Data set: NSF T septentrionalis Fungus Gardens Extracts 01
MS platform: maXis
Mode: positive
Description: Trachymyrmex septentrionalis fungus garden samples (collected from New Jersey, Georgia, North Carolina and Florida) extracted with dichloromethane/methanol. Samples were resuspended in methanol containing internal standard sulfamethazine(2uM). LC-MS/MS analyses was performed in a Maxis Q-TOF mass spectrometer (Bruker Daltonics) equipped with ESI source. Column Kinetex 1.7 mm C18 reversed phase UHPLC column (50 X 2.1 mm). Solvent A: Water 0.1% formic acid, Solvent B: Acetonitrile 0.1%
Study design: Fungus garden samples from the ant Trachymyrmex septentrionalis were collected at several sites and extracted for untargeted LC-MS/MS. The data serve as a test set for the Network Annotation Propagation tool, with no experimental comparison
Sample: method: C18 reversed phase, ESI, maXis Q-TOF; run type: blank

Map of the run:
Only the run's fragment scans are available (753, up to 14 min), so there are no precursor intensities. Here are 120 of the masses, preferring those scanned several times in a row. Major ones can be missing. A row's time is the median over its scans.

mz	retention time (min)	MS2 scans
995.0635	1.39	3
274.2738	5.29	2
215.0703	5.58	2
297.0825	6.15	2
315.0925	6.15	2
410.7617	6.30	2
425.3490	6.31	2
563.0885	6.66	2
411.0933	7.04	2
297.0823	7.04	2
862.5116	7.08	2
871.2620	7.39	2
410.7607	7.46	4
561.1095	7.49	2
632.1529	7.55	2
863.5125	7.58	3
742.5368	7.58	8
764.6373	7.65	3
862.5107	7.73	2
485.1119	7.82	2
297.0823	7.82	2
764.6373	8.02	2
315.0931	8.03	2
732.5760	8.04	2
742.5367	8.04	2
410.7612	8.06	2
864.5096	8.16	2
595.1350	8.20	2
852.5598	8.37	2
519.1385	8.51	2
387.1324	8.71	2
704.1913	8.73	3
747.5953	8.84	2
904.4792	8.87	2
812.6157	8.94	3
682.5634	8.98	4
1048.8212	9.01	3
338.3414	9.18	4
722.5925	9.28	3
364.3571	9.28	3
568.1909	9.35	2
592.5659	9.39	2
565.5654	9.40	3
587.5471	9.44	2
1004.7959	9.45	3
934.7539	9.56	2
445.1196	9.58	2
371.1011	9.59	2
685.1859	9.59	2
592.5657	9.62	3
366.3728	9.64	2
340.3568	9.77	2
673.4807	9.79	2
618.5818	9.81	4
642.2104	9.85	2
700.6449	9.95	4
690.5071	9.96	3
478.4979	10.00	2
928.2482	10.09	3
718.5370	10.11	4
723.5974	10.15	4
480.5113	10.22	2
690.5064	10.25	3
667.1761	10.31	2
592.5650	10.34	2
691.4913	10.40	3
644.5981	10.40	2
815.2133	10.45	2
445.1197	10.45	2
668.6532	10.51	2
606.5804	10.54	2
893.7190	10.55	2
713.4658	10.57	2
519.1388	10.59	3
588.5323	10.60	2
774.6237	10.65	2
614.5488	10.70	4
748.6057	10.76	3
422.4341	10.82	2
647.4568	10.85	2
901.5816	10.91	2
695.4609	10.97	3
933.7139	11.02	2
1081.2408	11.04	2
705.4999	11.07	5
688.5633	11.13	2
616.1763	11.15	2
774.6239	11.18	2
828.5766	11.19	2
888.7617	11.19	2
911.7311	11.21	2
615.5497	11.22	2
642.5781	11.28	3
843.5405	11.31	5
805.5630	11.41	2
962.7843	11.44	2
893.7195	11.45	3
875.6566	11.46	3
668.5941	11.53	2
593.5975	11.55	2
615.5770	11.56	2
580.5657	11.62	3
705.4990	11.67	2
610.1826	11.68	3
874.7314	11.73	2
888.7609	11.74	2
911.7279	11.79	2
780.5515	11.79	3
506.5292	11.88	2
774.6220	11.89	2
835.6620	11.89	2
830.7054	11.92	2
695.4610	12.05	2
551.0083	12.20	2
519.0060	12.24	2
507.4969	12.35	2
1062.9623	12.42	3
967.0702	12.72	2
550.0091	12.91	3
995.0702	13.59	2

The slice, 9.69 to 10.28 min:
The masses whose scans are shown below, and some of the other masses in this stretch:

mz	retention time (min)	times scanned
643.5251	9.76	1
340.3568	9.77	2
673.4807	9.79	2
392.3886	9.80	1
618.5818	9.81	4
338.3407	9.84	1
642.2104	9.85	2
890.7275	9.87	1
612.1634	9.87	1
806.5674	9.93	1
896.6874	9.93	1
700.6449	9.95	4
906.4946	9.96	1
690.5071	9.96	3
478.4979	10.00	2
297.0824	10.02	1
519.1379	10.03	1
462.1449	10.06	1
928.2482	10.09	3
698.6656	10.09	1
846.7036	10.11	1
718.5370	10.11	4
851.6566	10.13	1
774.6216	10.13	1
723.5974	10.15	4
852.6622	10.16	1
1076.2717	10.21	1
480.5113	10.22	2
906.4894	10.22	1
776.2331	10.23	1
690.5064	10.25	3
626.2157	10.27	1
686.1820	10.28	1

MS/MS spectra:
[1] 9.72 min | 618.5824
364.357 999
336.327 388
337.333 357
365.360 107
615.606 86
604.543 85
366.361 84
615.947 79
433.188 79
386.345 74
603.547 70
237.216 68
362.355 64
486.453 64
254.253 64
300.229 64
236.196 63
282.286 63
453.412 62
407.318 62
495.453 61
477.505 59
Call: Ion formula probably C40H76NO3+. (p = 0.54).
Assigned peaks: 336.327 = C22H42NO+; 364.357 = C24H46NO+

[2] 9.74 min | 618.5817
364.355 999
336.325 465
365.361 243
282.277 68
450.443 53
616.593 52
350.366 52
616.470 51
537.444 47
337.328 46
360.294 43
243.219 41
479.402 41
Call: Ion formula probably C40H76NO3+.

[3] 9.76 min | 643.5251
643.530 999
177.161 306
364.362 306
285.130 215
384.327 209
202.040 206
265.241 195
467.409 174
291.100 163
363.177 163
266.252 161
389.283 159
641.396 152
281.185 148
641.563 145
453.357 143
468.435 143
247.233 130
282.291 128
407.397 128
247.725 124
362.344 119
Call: Ion formula probably C41H71O5+. This scan alone may not settle the call. Much of the strong signal is not assigned to this ion.

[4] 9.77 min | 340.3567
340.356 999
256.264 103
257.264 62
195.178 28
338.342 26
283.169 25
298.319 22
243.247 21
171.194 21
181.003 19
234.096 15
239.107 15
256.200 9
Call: Ion formula probably C22H46NO+.

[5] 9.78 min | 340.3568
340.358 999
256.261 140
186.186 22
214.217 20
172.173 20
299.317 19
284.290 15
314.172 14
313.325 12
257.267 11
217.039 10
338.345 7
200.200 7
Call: The ion is C22H46NO+. This scan alone may not settle the call.

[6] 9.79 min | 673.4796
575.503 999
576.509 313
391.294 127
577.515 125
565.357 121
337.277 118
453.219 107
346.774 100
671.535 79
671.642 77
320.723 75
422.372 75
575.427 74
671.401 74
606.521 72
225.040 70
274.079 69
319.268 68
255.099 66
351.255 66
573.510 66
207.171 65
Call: Likely formula C37H69O8P ([M+H]+, ion C37H70O8P+). (p = 0.96). Likely class: Glycerophospholipids.
Assigned peaks: 255.099 = C9H20O6P+; 575.503 = C37H67O4+ (H3PO4 lost); 576.509 = C37H68O4+•

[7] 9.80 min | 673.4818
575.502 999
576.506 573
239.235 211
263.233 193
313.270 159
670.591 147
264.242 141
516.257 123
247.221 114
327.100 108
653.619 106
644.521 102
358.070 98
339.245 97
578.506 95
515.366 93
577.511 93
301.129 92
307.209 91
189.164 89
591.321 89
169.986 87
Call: Likely formula C37H69O8P ([M+H]+, ion C37H70O8P+).

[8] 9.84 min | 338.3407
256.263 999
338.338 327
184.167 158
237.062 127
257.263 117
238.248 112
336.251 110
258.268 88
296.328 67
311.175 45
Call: Likely formula C22H43NO ([M+H]+, ion C22H44NO+). This scan alone may not settle the call. (p = 0.87).
Assigned peaks: 256.263 = C16H34NO+ (C6H10 lost); 338.338 = precursor
Structure candidates for C22H43NO [M+H]+, most likely first: N-cyclohexylhexadecanamide, CCCCCCCCCCCCCCCC(=O)NC1CCCCC1: 31%; other: 69%

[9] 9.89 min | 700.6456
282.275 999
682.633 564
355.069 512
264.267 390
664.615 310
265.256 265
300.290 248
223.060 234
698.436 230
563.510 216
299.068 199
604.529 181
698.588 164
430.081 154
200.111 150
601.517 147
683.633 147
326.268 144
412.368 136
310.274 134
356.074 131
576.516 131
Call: Ion formula probably C42H86NO6+.

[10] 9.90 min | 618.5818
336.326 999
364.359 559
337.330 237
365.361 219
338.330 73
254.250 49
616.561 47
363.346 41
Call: Ranked ion formulas (unconfirmed): C40H76NO3+ 0.46. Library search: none.

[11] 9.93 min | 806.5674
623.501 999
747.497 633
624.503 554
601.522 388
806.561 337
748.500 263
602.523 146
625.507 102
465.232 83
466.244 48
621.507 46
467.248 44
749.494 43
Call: Ion formula probably C44H82NNaO8P+. (p = 0.74). Likely class: Glycerophospholipids.
Assigned peaks: 601.522 = C42H67NO+•; 806.561 = precursor

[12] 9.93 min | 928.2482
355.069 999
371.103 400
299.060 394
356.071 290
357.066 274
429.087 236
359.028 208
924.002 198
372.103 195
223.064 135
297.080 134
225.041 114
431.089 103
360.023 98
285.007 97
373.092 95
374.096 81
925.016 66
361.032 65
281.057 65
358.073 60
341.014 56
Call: Reads as siloxane background ion. (p = 0.95)

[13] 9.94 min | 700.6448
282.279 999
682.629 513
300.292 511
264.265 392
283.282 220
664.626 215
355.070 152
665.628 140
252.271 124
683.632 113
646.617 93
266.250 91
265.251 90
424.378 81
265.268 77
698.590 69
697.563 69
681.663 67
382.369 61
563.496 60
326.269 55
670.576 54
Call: The ion is C42H86NO6+. This scan alone may not settle the call.

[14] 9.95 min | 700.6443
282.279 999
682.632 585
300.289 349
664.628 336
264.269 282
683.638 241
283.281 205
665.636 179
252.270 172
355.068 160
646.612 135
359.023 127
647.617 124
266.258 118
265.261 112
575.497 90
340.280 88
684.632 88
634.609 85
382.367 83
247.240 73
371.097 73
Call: Likely formula C42H85NO6 ([M+H]+, ion C42H86NO6+). (p = 0.95). Likely class: Sphingolipids.
Assigned peaks: 264.269 = C18H34N+; 282.279 = C18H36NO+; 300.289 = C18H38NO2+; 382.367 = C24H48NO2+; 646.612 = C42H80NO3+ (3 H2O lost); 682.632 = C42H84NO5+ (H2O lost)

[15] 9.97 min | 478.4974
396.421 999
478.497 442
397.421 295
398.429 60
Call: Likely formula C32H63NO ([M+H]+, ion C32H64NO+). (p = 0.71). Likely class: Fatty Acyls.
Assigned peaks: 396.421 = C26H54NO+ (C6H10 lost); 478.497 = precursor
Structure candidates for C32H63NO [M+H]+, most likely first: CCCCCCCCCCCCCCCCCCCCCCCCCC(=O)NC1CCCCC1 (in silico): 10%; other: 90%

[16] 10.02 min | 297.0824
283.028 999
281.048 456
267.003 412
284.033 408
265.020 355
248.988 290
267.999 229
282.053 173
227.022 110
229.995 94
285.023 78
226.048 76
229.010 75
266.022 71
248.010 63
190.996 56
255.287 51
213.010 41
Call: Reads as siloxane background ion. This scan alone may not settle the call. (p = 0.93)

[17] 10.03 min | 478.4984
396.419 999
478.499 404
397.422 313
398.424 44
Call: Likely formula C32H63NO ([M+H]+, ion C32H64NO+). (p = 0.71).
Assigned peaks: 396.419 = C26H54NO+ (C6H10 lost); 478.499 = precursor

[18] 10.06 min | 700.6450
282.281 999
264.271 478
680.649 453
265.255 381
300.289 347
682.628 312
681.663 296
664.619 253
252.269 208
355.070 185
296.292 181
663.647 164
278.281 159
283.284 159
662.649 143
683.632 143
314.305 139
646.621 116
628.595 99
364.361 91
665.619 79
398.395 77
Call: The ion is C42H86NO6+.

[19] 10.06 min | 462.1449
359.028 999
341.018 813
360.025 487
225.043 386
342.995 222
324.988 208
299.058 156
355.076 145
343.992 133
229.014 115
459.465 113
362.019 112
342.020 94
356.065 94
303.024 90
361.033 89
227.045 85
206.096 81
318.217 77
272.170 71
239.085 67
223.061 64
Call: Reads as siloxane background ion. (p = 0.95)

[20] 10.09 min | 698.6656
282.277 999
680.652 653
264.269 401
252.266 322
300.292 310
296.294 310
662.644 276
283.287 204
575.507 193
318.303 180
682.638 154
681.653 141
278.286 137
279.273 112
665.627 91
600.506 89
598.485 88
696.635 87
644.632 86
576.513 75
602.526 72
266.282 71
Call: The ion is C43H88NO5+.

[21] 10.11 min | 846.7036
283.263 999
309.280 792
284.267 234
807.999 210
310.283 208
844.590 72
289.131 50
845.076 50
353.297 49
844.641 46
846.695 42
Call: Ion formula probably C48H96NO10+. This scan alone may not settle the call.

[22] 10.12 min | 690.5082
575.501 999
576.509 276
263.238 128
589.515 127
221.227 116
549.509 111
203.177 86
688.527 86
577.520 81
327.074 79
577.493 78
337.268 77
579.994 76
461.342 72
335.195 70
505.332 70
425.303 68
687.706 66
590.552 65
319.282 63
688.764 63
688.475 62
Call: Ion formula probably C37H73NO8P+. (p = 0.74). Likely class: Glycerophospholipids.
Assigned peaks: 425.303 = C21H46O6P+; 576.509 = C33H71NO4P+ (C4H2O4 lost); 577.493 = C33H70O5P+ (C4H3NO3 lost)

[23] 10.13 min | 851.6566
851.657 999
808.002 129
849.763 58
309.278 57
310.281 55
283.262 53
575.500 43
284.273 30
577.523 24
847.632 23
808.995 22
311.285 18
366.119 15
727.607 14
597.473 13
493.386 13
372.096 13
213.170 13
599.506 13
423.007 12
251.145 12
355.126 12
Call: Ion formula probably C48H92NaO10+. This ion alone may not settle the call.

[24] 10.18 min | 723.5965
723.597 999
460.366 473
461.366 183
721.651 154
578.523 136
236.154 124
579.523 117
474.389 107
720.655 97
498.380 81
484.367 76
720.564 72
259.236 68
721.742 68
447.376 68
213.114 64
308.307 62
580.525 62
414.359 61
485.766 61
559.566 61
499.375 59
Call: Ion formula probably C43H80NO7+. What was isolated is the M+1 isotope of that ion.

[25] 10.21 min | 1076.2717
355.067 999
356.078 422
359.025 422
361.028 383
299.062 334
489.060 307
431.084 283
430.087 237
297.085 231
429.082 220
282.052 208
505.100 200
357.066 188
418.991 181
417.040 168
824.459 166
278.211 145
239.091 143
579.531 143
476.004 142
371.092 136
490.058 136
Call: Reads as siloxane background ion. This scan alone may not settle the call. (p = 0.93)

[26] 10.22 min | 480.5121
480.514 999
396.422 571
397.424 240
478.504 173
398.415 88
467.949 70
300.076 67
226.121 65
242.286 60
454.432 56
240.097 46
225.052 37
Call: Ion formula probably C32H66NO+. This scan alone may not settle the call.

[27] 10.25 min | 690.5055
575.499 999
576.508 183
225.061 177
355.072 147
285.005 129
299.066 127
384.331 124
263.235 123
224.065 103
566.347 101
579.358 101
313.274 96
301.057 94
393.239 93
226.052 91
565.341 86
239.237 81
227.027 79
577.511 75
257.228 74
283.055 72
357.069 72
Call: The ion is C37H73NO8P+.

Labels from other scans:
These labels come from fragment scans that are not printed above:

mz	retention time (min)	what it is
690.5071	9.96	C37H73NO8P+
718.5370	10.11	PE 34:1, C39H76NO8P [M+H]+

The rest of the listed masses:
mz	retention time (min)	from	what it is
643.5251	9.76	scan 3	tentatively C41H71O5+ (the spectrum may be mixed)
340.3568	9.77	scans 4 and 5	tentatively C22H46NO+
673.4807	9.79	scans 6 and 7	probably C37H69O8P [M+H]+
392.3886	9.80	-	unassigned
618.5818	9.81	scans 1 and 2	tentatively C40H76NO3+
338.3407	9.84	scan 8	probably C22H43NO [M+H]+
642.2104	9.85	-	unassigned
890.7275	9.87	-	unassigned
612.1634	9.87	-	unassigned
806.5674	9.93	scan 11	tentatively C44H82NNaO8P+
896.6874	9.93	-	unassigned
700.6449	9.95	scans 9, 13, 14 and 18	probably C42H85NO6 [M+H]+
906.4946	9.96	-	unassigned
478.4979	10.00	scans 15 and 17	probably C32H63NO [M+H]+
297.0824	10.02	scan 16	probably a siloxane background ion
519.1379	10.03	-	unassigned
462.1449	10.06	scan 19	probably a siloxane background ion
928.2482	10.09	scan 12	probably a siloxane background ion
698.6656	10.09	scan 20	probably C43H88NO5+
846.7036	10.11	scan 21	tentatively C48H96NO10+
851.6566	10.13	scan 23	tentatively C48H92NaO10+
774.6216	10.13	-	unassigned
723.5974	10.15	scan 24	perhaps an isotope peak of C43H80NO7+
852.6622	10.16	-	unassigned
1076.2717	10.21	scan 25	probably a siloxane background ion
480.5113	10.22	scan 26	tentatively C32H66NO+
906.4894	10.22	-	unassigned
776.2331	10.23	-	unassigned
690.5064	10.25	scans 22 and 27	tentatively C37H73NO8P+
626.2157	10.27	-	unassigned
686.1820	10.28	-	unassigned